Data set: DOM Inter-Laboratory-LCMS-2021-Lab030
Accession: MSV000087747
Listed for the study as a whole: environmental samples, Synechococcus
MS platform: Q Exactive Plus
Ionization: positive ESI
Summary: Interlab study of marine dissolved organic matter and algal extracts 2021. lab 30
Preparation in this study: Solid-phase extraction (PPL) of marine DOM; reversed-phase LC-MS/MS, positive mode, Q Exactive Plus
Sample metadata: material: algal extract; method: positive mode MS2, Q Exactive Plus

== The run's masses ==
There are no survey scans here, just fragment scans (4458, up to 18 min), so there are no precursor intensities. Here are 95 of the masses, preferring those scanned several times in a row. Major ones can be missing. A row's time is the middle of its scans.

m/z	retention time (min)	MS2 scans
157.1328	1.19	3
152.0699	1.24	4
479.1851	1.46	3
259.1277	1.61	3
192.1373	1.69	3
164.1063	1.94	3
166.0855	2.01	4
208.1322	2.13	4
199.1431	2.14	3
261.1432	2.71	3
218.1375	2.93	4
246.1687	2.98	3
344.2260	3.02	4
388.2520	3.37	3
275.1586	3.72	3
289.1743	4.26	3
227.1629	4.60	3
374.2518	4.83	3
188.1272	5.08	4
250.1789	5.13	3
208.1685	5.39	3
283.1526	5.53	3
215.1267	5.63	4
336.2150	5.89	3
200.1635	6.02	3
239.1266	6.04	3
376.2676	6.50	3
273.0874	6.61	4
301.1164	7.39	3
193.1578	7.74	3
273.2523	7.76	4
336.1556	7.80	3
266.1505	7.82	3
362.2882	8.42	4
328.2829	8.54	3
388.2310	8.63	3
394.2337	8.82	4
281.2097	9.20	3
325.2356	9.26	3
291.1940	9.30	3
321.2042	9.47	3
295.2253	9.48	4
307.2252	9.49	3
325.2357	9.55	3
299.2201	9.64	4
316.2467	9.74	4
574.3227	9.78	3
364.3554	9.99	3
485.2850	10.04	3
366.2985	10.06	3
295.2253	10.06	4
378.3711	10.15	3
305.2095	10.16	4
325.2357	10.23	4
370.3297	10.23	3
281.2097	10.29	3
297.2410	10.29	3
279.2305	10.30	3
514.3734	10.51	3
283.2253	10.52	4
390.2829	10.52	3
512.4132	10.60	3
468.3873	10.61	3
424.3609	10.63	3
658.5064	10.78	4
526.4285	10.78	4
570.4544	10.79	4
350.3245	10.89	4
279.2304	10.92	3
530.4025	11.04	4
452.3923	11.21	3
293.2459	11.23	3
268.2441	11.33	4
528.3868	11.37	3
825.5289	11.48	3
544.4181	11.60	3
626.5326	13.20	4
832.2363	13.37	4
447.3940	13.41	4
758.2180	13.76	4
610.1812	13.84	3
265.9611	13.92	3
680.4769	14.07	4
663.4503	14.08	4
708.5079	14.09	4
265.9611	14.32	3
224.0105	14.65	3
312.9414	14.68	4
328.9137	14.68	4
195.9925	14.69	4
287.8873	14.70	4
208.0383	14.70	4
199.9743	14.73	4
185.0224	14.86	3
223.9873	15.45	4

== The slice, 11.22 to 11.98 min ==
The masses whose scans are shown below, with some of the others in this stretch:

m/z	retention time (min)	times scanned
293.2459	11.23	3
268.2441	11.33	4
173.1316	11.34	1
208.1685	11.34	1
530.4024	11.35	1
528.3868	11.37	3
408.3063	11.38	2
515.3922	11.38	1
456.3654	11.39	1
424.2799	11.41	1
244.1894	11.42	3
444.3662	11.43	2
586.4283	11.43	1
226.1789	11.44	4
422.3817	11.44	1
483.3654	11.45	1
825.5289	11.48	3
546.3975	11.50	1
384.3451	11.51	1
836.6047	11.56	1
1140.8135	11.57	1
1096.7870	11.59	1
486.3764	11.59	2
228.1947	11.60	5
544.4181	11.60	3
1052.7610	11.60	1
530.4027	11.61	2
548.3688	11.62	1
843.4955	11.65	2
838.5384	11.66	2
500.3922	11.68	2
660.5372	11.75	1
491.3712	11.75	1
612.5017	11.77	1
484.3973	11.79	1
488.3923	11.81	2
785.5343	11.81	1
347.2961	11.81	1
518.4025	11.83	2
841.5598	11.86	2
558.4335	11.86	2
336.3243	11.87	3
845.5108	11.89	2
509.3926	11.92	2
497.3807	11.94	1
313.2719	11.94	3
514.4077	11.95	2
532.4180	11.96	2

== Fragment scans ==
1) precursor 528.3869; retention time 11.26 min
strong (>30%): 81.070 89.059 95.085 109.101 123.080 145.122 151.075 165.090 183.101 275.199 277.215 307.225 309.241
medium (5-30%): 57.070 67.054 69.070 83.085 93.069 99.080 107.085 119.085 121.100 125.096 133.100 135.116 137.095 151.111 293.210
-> Ion C29H54NO7+, likely [M+NH4]+ of C29H50O7; structure open. (p = 0.95).
Peak assignments:
- 309.241 = C19H33O3+
- 307.225 = C19H31O3+
- 293.210 = C18H29O3+
- 277.215 = C18H29O2+
- 275.199 = C18H27O2+
- 183.101 = C10H15O3+
- 165.090 = C10H13O2+
- 151.111 = C10H15O+
- 151.075 = C9H11O2+
- 145.122 = C8H17O2+
- 137.095 = C9H13O+
- 135.116 = C10H15+
- 133.100 = C10H13+
- 125.096 = C8H13O+
- 123.080 = C8H11O+
- 121.100 = C9H13+
- 119.085 = C9H11+
- 109.101 = C8H13+
- 107.085 = C8H11+
- 99.080 = C6H11O+
- 95.085 = C7H11+
- 93.069 = C7H9+
- 83.085 = C6H11+
- 81.070 = C6H9+
- 69.070 = C5H9+
- 67.054 = C5H7+
- 57.070 = C4H9+

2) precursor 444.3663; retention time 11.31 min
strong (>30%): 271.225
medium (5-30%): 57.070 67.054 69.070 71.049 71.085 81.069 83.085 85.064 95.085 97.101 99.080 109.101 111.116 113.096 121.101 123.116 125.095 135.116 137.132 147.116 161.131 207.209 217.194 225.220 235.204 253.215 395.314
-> Ion C25H50NO5+, likely [M+NH4]+ of C25H46O5; structure open. (p = 0.96).
Peak assignments:
- 395.314 = C24H43O4+
- 271.225 = C16H31O3+ (loss of C9H19NO2)
- 253.215 = C16H29O2+ (loss of C9H21NO3)
- 235.204 = C16H27O+
- 225.220 = C15H29O+
- 217.194 = C16H25+
- 207.209 = C15H27+
- 161.131 = C12H17+
- 147.116 = C11H15+
- 137.132 = C10H17+
- 135.116 = C10H15+
- 125.095 = C8H13O+
- 123.116 = C9H15+
- 121.101 = C9H13+
- 113.096 = C7H13O+
- 111.116 = C8H15+
- 109.101 = C8H13+
- 99.080 = C6H11O+
- 97.101 = C7H13+
- 95.085 = C7H11+
- 85.064 = C5H9O+
- 83.085 = C6H11+
- 81.069 = C6H9+
- 71.085 = C5H11+
- 71.049 = C4H7O+
- 69.070 = C5H9+
- 67.054 = C5H7+
- 57.070 = C4H9+

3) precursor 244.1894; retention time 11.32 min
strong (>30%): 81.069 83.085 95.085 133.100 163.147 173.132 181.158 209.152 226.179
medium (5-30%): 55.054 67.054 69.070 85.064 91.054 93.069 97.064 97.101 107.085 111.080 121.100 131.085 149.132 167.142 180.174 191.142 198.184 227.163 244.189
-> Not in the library, but it fragments like Brassylic acid (O=C(O)CCCCCCCCCCCC(=O)O) offset by -0.9840 = +HN -O. Likely C13H25NO3, observed as [M+H]+. Probably O replaced by NH (such as acid to amide); the site is not known. The formula is firmer than the structure.
Peak assignments:
- 244.189 = C13H26NO3+ (precursor)
- 227.163 = C13H23O3+ (loss of NH3)
- 226.179 = C13H24NO2+ (loss of H2O)
- 209.152 = C13H21O2+ (loss of H2O + NH3)
- 198.184 = C12H24NO+ (loss of CH2O2)
- 191.142 = C13H19O+ (loss of 2 H2O + NH3)
- 181.158 = C12H21O+ (loss of CH5NO2)
- 180.174 = C12H22N+ (loss of CH2O2 + H2O)
- 173.132 = C13H17+
- 163.147 = C12H19+
- 149.132 = C11H17+
- 131.085 = C10H11+
- 121.100 = C9H13+
- 111.080 = C7H11O+ (loss of C6H15NO2)
- 107.085 = C8H11+
- 97.101 = C7H13+ (loss of C6H13NO3)
- 97.064 = C6H9O+ (loss of C7H17NO2)
- 95.085 = C7H11+ (loss of C6H15NO3)
- 93.069 = C7H9+
- 91.054 = C7H7+
- 85.064 = C5H9O+ (loss of C8H17NO2)
- 83.085 = C6H11+ (loss of C7H15NO3)
- 81.069 = C6H9+ (loss of C7H17NO3)
- 69.070 = C5H9+ (loss of C8H17NO3)
- 67.054 = C5H7+ (loss of C8H19NO3)
- 55.054 = C4H7+ (loss of C9H19NO3)

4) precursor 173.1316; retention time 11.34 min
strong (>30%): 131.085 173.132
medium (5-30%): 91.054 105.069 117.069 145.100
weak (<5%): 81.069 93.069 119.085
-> The ion is C13H17+. (p = 0.99).
Peak assignments:
- 173.132 = C13H17+ (precursor)
- 145.100 = C11H13+ (loss of C2H4)
- 131.085 = C10H11+ (loss of C3H6)
- 119.085 = C9H11+ (loss of C4H6)
- 117.069 = C9H9+ (loss of C4H8)
- 105.069 = C8H9+ (loss of C5H8)
- 93.069 = C7H9+ (loss of C6H8)
- 91.054 = C7H7+ (loss of C6H10)
- 81.069 = C6H9+ (loss of C7H8)

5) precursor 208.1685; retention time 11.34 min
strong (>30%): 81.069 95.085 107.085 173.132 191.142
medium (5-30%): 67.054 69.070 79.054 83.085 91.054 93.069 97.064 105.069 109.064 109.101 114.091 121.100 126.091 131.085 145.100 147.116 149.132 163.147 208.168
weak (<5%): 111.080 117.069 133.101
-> The ion is C13H22NO+. (p = 0.96).
Peak assignments:
- 208.168 = C13H22NO+ (precursor)
- 191.142 = C13H19O+ (loss of NH3)
- 173.132 = C13H17+ (loss of H2O + NH3)
- 163.147 = C12H19+ (loss of CH3NO)
- 149.132 = C11H17+ (loss of C2H5NO)
- 147.116 = C11H15+ (loss of C2H7NO)
- 145.100 = C11H13+
- 133.101 = C10H13+ (loss of C3H9NO)
- 131.085 = C10H11+
- 126.091 = C7H12NO+ (loss of C6H10)
- 121.100 = C9H13+ (loss of C4H9NO)
- 114.091 = C6H12NO+ (loss of C7H10)
- 111.080 = C7H11O+ (loss of C6H11N)
- 109.101 = C8H13+ (loss of C5H9NO)
- 109.064 = C7H9O+ (loss of C6H13N)
- 107.085 = C8H11+ (loss of C5H11NO)
- 105.069 = C8H9+ (loss of C5H13NO)
- 97.064 = C6H9O+ (loss of C7H13N)
- 95.085 = C7H11+ (loss of C6H11NO)
- 93.069 = C7H9+ (loss of C6H13NO)
- 91.054 = C7H7+ (loss of C6H15NO)
- 83.085 = C6H11+ (loss of C7H11NO)
- 81.069 = C6H9+ (loss of C7H13NO)
- 79.054 = C6H7+ (loss of C7H15NO)
- 69.070 = C5H9+ (loss of C8H13NO)
- 67.054 = C5H7+ (loss of C8H15NO)

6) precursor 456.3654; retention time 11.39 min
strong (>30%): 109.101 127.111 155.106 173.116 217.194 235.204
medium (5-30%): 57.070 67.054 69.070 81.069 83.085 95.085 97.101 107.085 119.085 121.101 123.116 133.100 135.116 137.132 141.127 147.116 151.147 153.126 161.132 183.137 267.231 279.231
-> Ion C26H50NO5+, likely [M+NH4]+ of C26H46O5; structure open. (p = 0.98). Likely class: Fatty Acyls.
Peak assignments:
- 279.231 = C18H31O2+ (loss of C8H19NO3)
- 267.231 = C17H31O2+ (loss of C9H19NO3)
- 235.204 = C16H27O+
- 217.194 = C16H25+
- 183.137 = C11H19O2+
- 173.116 = C9H17O3+
- 161.132 = C12H17+
- 155.106 = C9H15O2+
- 153.126 = C10H17O+
- 151.147 = C11H19+
- 147.116 = C11H15+
- 141.127 = C9H17O+
- 137.132 = C10H17+
- 135.116 = C10H15+
- 133.100 = C10H13+
- 127.111 = C8H15O+
- 123.116 = C9H15+
- 121.101 = C9H13+
- 119.085 = C9H11+
- 109.101 = C8H13+
- 107.085 = C8H11+
- 97.101 = C7H13+
- 95.085 = C7H11+
- 83.085 = C6H11+
- 81.069 = C6H9+
- 69.070 = C5H9+
- 67.054 = C5H7+
- 57.070 = C4H9+

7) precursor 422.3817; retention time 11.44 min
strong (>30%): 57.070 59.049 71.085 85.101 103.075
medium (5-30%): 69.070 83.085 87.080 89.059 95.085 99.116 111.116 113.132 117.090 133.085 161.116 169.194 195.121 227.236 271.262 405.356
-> Ion C23H52NO5+, likely [M+NH4]+ of C23H48O5; structure open. (p = 0.96). Likely class: Organooxygen compounds.
Possible structures for C23H48O5 [M+NH4]+ (probability):
- 14% CCCCCCCCCCCCOCC(C)OCC(C)OCC(C)OCCO (in silico)
- 3% CCCCCCCCCCCCOCC(C)OCC(C)OCCOCC(C)O (in silico)
- 83% not listed
Peak assignments:
- 405.356 = C23H49O5+ (loss of NH3)
- 227.236 = C15H31O+
- 195.121 = C8H19O5+
- 169.194 = C12H25+
- 161.116 = C8H17O3+
- 117.090 = C6H13O2+
- 113.132 = C8H17+
- 111.116 = C8H15+
- 103.075 = C5H11O2+
- 99.116 = C7H15+
- 95.085 = C7H11+
- 87.080 = C5H11O+
- 85.101 = C6H13+
- 83.085 = C6H11+
- 71.085 = C5H11+
- 69.070 = C5H9+
- 59.049 = C3H7O+
- 57.070 = C4H9+

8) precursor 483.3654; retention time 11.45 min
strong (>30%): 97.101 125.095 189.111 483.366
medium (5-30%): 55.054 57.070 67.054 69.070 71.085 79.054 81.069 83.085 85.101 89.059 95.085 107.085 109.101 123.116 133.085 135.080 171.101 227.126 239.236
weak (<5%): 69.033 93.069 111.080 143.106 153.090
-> Ion formula probably C28H51O6+. Another ion of the same compound would help confirm this. (p = 0.56).
Peak assignments:
- 483.366 = C28H51O6+ (precursor)
- 239.236 = C16H31O+
- 227.126 = C12H19O4+
- 189.111 = C9H17O4+
- 171.101 = C9H15O3+
- 153.090 = C9H13O2+
- 143.106 = C8H15O2+
- 135.080 = C9H11O+
- 125.095 = C8H13O+
- 123.116 = C9H15+
- 111.080 = C7H11O+
- 109.101 = C8H13+
- 107.085 = C8H11+
- 97.101 = C7H13+
- 95.085 = C7H11+
- 93.069 = C7H9+
- 85.101 = C6H13+
- 83.085 = C6H11+
- 81.069 = C6H9+
- 79.054 = C6H7+
- 71.085 = C5H11+
- 69.070 = C5H9+
- 69.033 = C4H5O+
- 67.054 = C5H7+
- 57.070 = C4H9+
- 55.054 = C4H7+

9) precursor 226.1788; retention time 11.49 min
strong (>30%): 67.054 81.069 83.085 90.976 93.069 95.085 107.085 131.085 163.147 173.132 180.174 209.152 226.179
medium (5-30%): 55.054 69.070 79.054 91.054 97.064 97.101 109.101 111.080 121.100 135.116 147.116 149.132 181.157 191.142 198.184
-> Level 3: related to the [M+H-H2O]+ ion of Brassylic acid, O=C(O)CCCCCCCCCCCC(=O)O, with +HN -O (-0.9840 Da). Ion formula C13H24NO2+. The formula is firmer than the structure.
Peak assignments:
- 226.179 = C13H24NO2+ (precursor)
- 209.152 = C13H21O2+ (loss of NH3)
- 191.142 = C13H19O+ (loss of H2O + NH3)
- 181.157 = C12H21O+ (loss of CH3NO)
- 180.174 = C12H22N+ (loss of CH2O2)
- 173.132 = C13H17+ (loss of 2 H2O + NH3)
- 163.147 = C12H19+ (loss of CH5NO2)
- 149.132 = C11H17+ (loss of C2H7NO2)
- 147.116 = C11H15+
- 135.116 = C10H15+ (loss of C3H9NO2)
- 131.085 = C10H11+
- 121.100 = C9H13+ (loss of C4H11NO2)
- 111.080 = C7H11O+ (loss of C6H13NO)
- 109.101 = C8H13+ (loss of C5H11NO2)
- 107.085 = C8H11+ (loss of C5H13NO2)
- 97.101 = C7H13+ (loss of C6H11NO2)
- 97.064 = C6H9O+ (loss of C7H15NO)
- 95.085 = C7H11+ (loss of C6H13NO2)
- 93.069 = C7H9+ (loss of C6H15NO2)
- 91.054 = C7H7+
- 83.085 = C6H11+ (loss of C7H13NO2)
- 81.069 = C6H9+ (loss of C7H15NO2)
- 79.054 = C6H7+ (loss of C7H17NO2)

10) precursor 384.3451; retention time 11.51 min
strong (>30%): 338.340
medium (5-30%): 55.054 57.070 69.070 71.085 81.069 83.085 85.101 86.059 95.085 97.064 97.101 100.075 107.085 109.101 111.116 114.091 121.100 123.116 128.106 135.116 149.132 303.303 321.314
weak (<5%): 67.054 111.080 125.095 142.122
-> Ion C23H46NO3+, likely [M+H]+ of C23H45NO3; structure open. (p = 0.96).
Possible structures for C23H45NO3 [M+H]+ (probability):
- 14% 23-amino-23-oxotricosanoic acid, NC(=O)CCCCCCCCCCCCCCCCCCCCCC(=O)O
- 86% not listed
Peak assignments:
- 338.340 = C22H44NO+ (loss of CH2O2)
- 321.314 = C22H41O+ (loss of CH5NO2)
- 303.303 = C22H39+
- 149.132 = C11H17+
- 142.122 = C8H16NO+
- 135.116 = C10H15+
- 128.106 = C7H14NO+
- 125.095 = C8H13O+
- 123.116 = C9H15+
- 121.100 = C9H13+
- 114.091 = C6H12NO+
- 111.116 = C8H15+
- 111.080 = C7H11O+
- 109.101 = C8H13+
- 107.085 = C8H11+
- 100.075 = C5H10NO+
- 97.101 = C7H13+
- 97.064 = C6H9O+
- 95.085 = C7H11+
- 86.059 = C4H8NO+
- 85.101 = C6H13+
- 83.085 = C6H11+
- 81.069 = C6H9+
- 71.085 = C5H11+
- 69.070 = C5H9+
- 67.054 = C5H7+
- 57.070 = C4H9+
- 55.054 = C4H7+

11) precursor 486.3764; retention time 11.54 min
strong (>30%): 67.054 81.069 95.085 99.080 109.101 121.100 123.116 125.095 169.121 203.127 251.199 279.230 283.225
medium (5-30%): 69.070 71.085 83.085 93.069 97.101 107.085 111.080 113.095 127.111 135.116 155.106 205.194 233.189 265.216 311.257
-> The ion is C27H52NO6+. (p = 0.97).
Peak assignments:
- 311.257 = C19H35O3+ (loss of C8H17NO3)
- 283.225 = C17H31O3+
- 279.230 = C18H31O2+
- 265.216 = C17H29O2+
- 251.199 = C16H27O2+
- 233.189 = C16H25O+
- 205.194 = C15H25+
- 203.127 = C10H19O4+
- 169.121 = C10H17O2+
- 155.106 = C9H15O2+
- 135.116 = C10H15+
- 127.111 = C8H15O+
- 125.095 = C8H13O+
- 123.116 = C9H15+
- 121.100 = C9H13+
- 113.095 = C7H13O+
- 111.080 = C7H11O+
- 109.101 = C8H13+
- 107.085 = C8H11+
- 99.080 = C6H11O+
- 97.101 = C7H13+
- 95.085 = C7H11+
- 93.069 = C7H9+
- 83.085 = C6H11+
- 81.069 = C6H9+
- 71.085 = C5H11+
- 69.070 = C5H9+
- 67.054 = C5H7+

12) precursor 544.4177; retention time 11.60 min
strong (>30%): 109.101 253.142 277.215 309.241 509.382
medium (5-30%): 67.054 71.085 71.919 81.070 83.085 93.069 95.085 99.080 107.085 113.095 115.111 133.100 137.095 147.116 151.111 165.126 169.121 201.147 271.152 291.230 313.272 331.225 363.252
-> Ion C30H58NO7+, likely [M+NH4]+ of C30H54O7; structure open. (p = 0.91).
Peak assignments:
- 509.382 = C30H53O6+ (loss of H2O + NH3)
- 313.272 = C19H37O3+
- 309.241 = C19H33O3+
- 291.230 = C19H31O2+
- 277.215 = C18H29O2+
- 271.152 = C14H23O5+
- 253.142 = C14H21O4+
- 201.147 = C11H21O3+
- 169.121 = C10H17O2+
- 165.126 = C11H17O+
- 151.111 = C10H15O+
- 147.116 = C11H15+
- 137.095 = C9H13O+
- 133.100 = C10H13+
- 115.111 = C7H15O+
- 113.095 = C7H13O+
- 109.101 = C8H13+
- 107.085 = C8H11+
- 99.080 = C6H11O+
- 95.085 = C7H11+
- 93.069 = C7H9+
- 83.085 = C6H11+
- 81.070 = C6H9+
- 71.085 = C5H11+
- 67.054 = C5H7+

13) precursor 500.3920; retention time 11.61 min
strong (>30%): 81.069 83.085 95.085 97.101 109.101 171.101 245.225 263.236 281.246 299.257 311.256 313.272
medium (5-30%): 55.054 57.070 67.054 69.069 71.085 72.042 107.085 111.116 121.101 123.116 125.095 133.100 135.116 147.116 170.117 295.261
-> Ion formula probably C28H54NO6+. (p = 0.77).
Peak assignments:
- 313.272 = C19H37O3+ (loss of C9H17NO3)
- 311.256 = C19H35O3+ (loss of C9H19NO3)
- 299.257 = C18H35O3+
- 295.261 = C19H35O2+
- 281.246 = C18H33O2+
- 263.236 = C18H31O+
- 245.225 = C18H29+
- 171.101 = C9H15O3+
- 170.117 = C9H16NO2+
- 147.116 = C11H15+
- 135.116 = C10H15+
- 133.100 = C10H13+
- 125.095 = C8H13O+
- 123.116 = C9H15+
- 121.101 = C9H13+
- 111.116 = C8H15+
- 109.101 = C8H13+
- 107.085 = C8H11+
- 97.101 = C7H13+
- 95.085 = C7H11+
- 83.085 = C6H11+
- 81.069 = C6H9+
- 71.085 = C5H11+
- 69.069 = C5H9+
- 67.054 = C5H7+
- 57.070 = C4H9+
- 55.054 = C4H7+

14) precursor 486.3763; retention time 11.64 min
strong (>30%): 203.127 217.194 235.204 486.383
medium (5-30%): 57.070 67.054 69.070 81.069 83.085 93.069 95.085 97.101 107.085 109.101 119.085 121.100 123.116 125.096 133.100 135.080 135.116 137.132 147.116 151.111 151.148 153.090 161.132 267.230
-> The ion is C27H52NO6+. (p = 1.00).
Peak assignments:
- 267.230 = C17H31O2+
- 235.204 = C16H27O+
- 217.194 = C16H25+
- 203.127 = C10H19O4+
- 161.132 = C12H17+
- 153.090 = C9H13O2+
- 151.148 = C11H19+
- 151.111 = C10H15O+
- 147.116 = C11H15+
- 137.132 = C10H17+
- 135.116 = C10H15+
- 135.080 = C9H11O+
- 133.100 = C10H13+
- 125.096 = C8H13O+
- 123.116 = C9H15+
- 121.100 = C9H13+
- 119.085 = C9H11+
- 109.101 = C8H13+
- 107.085 = C8H11+
- 97.101 = C7H13+
- 95.085 = C7H11+
- 93.069 = C7H9+
- 83.085 = C6H11+
- 81.069 = C6H9+
- 69.070 = C5H9+
- 67.054 = C5H7+
- 57.070 = C4H9+

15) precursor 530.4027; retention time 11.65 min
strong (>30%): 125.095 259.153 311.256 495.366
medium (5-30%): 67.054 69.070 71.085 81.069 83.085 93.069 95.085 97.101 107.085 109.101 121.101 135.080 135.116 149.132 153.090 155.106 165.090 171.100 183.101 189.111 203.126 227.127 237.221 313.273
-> Ion C29H56NO7+, likely [M+NH4]+ of C29H52O7; structure open. (p = 0.99). Likely class: Glycerolipids.
Peak assignments:
- 495.366 = C29H51O6+ (loss of H2O + NH3)
- 313.273 = C19H37O3+
- 311.256 = C19H35O3+
- 259.153 = C13H23O5+
- 237.221 = C16H29O+
- 227.127 = C12H19O4+
- 203.126 = C10H19O4+
- 189.111 = C9H17O4+
- 183.101 = C10H15O3+
- 171.100 = C9H15O3+
- 165.090 = C10H13O2+
- 155.106 = C9H15O2+
- 153.090 = C9H13O2+
- 149.132 = C11H17+
- 135.116 = C10H15+
- 135.080 = C9H11O+
- 125.095 = C8H13O+
- 121.101 = C9H13+
- 109.101 = C8H13+
- 107.085 = C8H11+
- 97.101 = C7H13+
- 95.085 = C7H11+
- 93.069 = C7H9+
- 83.085 = C6H11+
- 81.069 = C6H9+
- 71.085 = C5H11+
- 69.070 = C5H9+
- 67.054 = C5H7+

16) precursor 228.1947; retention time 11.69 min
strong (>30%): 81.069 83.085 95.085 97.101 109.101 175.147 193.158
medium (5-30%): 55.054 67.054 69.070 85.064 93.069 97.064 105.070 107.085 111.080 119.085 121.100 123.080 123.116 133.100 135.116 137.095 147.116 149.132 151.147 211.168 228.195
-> The ion is C13H26NO2+. (p = 1.00). Likely class: Fatty Acyls.
Peak assignments:
- 228.195 = C13H26NO2+ (precursor)
- 211.168 = C13H23O2+ (loss of NH3)
- 193.158 = C13H21O+ (loss of H2O + NH3)
- 175.147 = C13H19+ (loss of 2 H2O + NH3)
- 151.147 = C11H19+ (loss of C2H7NO2)
- 149.132 = C11H17+
- 147.116 = C11H15+
- 135.116 = C10H15+
- 133.100 = C10H13+
- 123.116 = C9H15+ (loss of C4H11NO2)
- 123.080 = C8H11O+
- 121.100 = C9H13+
- 119.085 = C9H11+
- 111.080 = C7H11O+ (loss of C6H15NO)
- 109.101 = C8H13+ (loss of C5H13NO2)
- 107.085 = C8H11+
- 105.070 = C8H9+
- 97.101 = C7H13+ (loss of C6H13NO2)
- 97.064 = C6H9O+ (loss of C7H17NO)
- 95.085 = C7H11+ (loss of C6H15NO2)
- 93.069 = C7H9+
- 85.064 = C5H9O+ (loss of C8H17NO)
- 83.085 = C6H11+ (loss of C7H15NO2)
- 81.069 = C6H9+ (loss of C7H17NO2)
- 69.070 = C5H9+ (loss of C8H17NO2)
- 67.054 = C5H7+ (loss of C8H19NO2)
- 55.054 = C4H7+ (loss of C9H19NO2)

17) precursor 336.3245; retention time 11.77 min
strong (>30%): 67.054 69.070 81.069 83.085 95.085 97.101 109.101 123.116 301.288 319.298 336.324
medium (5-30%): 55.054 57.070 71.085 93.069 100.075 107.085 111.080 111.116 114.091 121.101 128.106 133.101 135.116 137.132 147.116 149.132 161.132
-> Ion C22H42NO+, likely [M+H]+ of C22H41NO; structure open. (p = 0.93).
Peak assignments:
- 336.324 = C22H42NO+ (precursor)
- 319.298 = C22H39O+ (loss of NH3)
- 301.288 = C22H37+ (loss of H2O + NH3)
- 161.132 = C12H17+
- 149.132 = C11H17+ (loss of C11H25NO)
- 147.116 = C11H15+
- 137.132 = C10H17+ (loss of C12H25NO)
- 135.116 = C10H15+
- 133.101 = C10H13+
- 128.106 = C7H14NO+
- 123.116 = C9H15+
- 121.101 = C9H13+
- 114.091 = C6H12NO+
- 111.116 = C8H15+
- 111.080 = C7H11O+
- 109.101 = C8H13+
- 107.085 = C8H11+
- 100.075 = C5H10NO+
- 97.101 = C7H13+
- 95.085 = C7H11+
- 93.069 = C7H9+
- 83.085 = C6H11+
- 81.069 = C6H9+
- 71.085 = C5H11+
- 69.070 = C5H9+
- 67.054 = C5H7+
- 57.070 = C4H9+
- 55.054 = C4H7+

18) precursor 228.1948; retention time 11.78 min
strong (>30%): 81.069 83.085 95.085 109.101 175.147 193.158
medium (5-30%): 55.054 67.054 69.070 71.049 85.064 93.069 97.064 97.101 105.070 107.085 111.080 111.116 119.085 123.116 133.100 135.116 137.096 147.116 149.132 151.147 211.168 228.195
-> The ion is C13H26NO2+. (p = 1.00). Likely class: Fatty Acyls.
Peak assignments:
- 228.195 = C13H26NO2+ (precursor)
- 211.168 = C13H23O2+ (loss of NH3)
- 193.158 = C13H21O+ (loss of H2O + NH3)
- 175.147 = C13H19+ (loss of 2 H2O + NH3)
- 151.147 = C11H19+ (loss of C2H7NO2)
- 149.132 = C11H17+
- 147.116 = C11H15+
- 135.116 = C10H15+
- 133.100 = C10H13+
- 123.116 = C9H15+ (loss of C4H11NO2)
- 119.085 = C9H11+
- 111.116 = C8H15+ (loss of C5H11NO2)
- 111.080 = C7H11O+ (loss of C6H15NO)
- 109.101 = C8H13+ (loss of C5H13NO2)
- 107.085 = C8H11+
- 105.070 = C8H9+
- 97.101 = C7H13+ (loss of C6H13NO2)
- 97.064 = C6H9O+ (loss of C7H17NO)
- 95.085 = C7H11+ (loss of C6H15NO2)
- 93.069 = C7H9+
- 85.064 = C5H9O+ (loss of C8H17NO)
- 83.085 = C6H11+ (loss of C7H15NO2)
- 81.069 = C6H9+ (loss of C7H17NO2)
- 71.049 = C4H7O+ (loss of C9H19NO)
- 69.070 = C5H9+ (loss of C8H17NO2)
- 67.054 = C5H7+ (loss of C8H19NO2)
- 55.054 = C4H7+ (loss of C9H19NO2)

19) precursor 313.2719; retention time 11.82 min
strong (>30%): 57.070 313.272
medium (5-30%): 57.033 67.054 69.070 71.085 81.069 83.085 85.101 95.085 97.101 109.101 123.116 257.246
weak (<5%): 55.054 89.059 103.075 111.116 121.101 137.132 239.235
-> The ion is C19H37O3+. (p = 1.00). Likely class: Glycerolipids.
Peak assignments:
- 313.272 = C19H37O3+ (precursor)
- 257.246 = C16H33O2+ (loss of C3H4O)
- 239.235 = C16H31O+ (loss of C3H6O2)
- 137.132 = C10H17+ (loss of C9H20O3)
- 123.116 = C9H15+ (loss of C10H22O3)
- 121.101 = C9H13+
- 111.116 = C8H15+
- 109.101 = C8H13+
- 103.075 = C5H11O2+
- 97.101 = C7H13+
- 95.085 = C7H11+
- 85.101 = C6H13+
- 83.085 = C6H11+
- 81.069 = C6H9+
- 71.085 = C5H11+
- 69.070 = C5H9+
- 67.054 = C5H7+
- 57.070 = C4H9+
- 57.033 = C3H5O+
- 55.054 = C4H7+

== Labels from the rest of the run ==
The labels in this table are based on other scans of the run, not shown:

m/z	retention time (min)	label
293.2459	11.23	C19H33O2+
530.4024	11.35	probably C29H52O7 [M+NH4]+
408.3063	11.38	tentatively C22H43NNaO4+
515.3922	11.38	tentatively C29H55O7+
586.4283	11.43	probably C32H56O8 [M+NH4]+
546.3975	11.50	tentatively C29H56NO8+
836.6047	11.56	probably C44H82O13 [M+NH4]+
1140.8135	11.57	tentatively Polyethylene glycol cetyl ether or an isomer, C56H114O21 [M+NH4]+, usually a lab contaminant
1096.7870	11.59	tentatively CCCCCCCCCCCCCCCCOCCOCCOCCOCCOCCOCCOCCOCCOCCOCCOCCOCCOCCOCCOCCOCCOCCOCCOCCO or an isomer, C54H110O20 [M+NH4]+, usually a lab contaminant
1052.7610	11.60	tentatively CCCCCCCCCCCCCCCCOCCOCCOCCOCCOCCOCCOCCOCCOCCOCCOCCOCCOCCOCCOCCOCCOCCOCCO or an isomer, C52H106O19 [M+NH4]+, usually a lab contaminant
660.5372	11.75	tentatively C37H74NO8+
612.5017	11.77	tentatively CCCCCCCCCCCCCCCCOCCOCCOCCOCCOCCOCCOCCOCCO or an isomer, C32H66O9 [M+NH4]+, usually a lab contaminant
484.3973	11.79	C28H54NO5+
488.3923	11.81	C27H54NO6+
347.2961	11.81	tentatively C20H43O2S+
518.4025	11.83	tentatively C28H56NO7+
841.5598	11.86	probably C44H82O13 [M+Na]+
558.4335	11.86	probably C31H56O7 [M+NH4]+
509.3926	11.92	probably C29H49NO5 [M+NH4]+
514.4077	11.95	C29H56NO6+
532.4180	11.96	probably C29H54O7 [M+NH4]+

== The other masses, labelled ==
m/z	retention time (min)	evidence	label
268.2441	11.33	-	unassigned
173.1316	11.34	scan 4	C13H17+
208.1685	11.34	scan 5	C13H22NO+
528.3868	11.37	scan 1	probably C29H50O7 [M+NH4]+
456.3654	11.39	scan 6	probably C26H46O5 [M+NH4]+
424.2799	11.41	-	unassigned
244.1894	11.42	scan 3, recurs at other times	probably C13H25NO3 [M+H]+ (perhaps background, or a peak's tail)
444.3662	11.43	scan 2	probably C25H46O5 [M+NH4]+
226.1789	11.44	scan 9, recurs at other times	C13H24NO2+ (perhaps background, or a peak's tail)
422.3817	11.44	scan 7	probably C23H48O5 [M+NH4]+
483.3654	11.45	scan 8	tentatively C28H51O6+
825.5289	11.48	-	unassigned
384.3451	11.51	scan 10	probably C23H45NO3 [M+H]+
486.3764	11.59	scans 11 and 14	C27H52NO6+
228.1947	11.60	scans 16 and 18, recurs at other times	C13H26NO2+ (perhaps background, or a peak's tail)
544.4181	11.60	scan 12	probably C30H54O7 [M+NH4]+
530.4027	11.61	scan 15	probably C29H52O7 [M+NH4]+
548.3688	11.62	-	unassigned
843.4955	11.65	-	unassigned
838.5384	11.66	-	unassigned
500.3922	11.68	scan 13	tentatively C28H54NO6+
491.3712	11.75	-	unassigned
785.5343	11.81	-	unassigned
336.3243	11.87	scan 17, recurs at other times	probably C22H41NO [M+H]+ (perhaps background, or a peak's tail)
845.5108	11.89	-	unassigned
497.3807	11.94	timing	probably [M+H-H2O]+ of the molecule that gives 532.4180 (C29H54O7)
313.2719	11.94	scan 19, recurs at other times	C19H37O3+ (perhaps background, or a peak's tail)

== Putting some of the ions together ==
- At 11.96 min, 2 masses probably come from one molecule, C29H54O7: 532.4180 [M+NH4]+ and 497.3807 [M+H-H2O]+.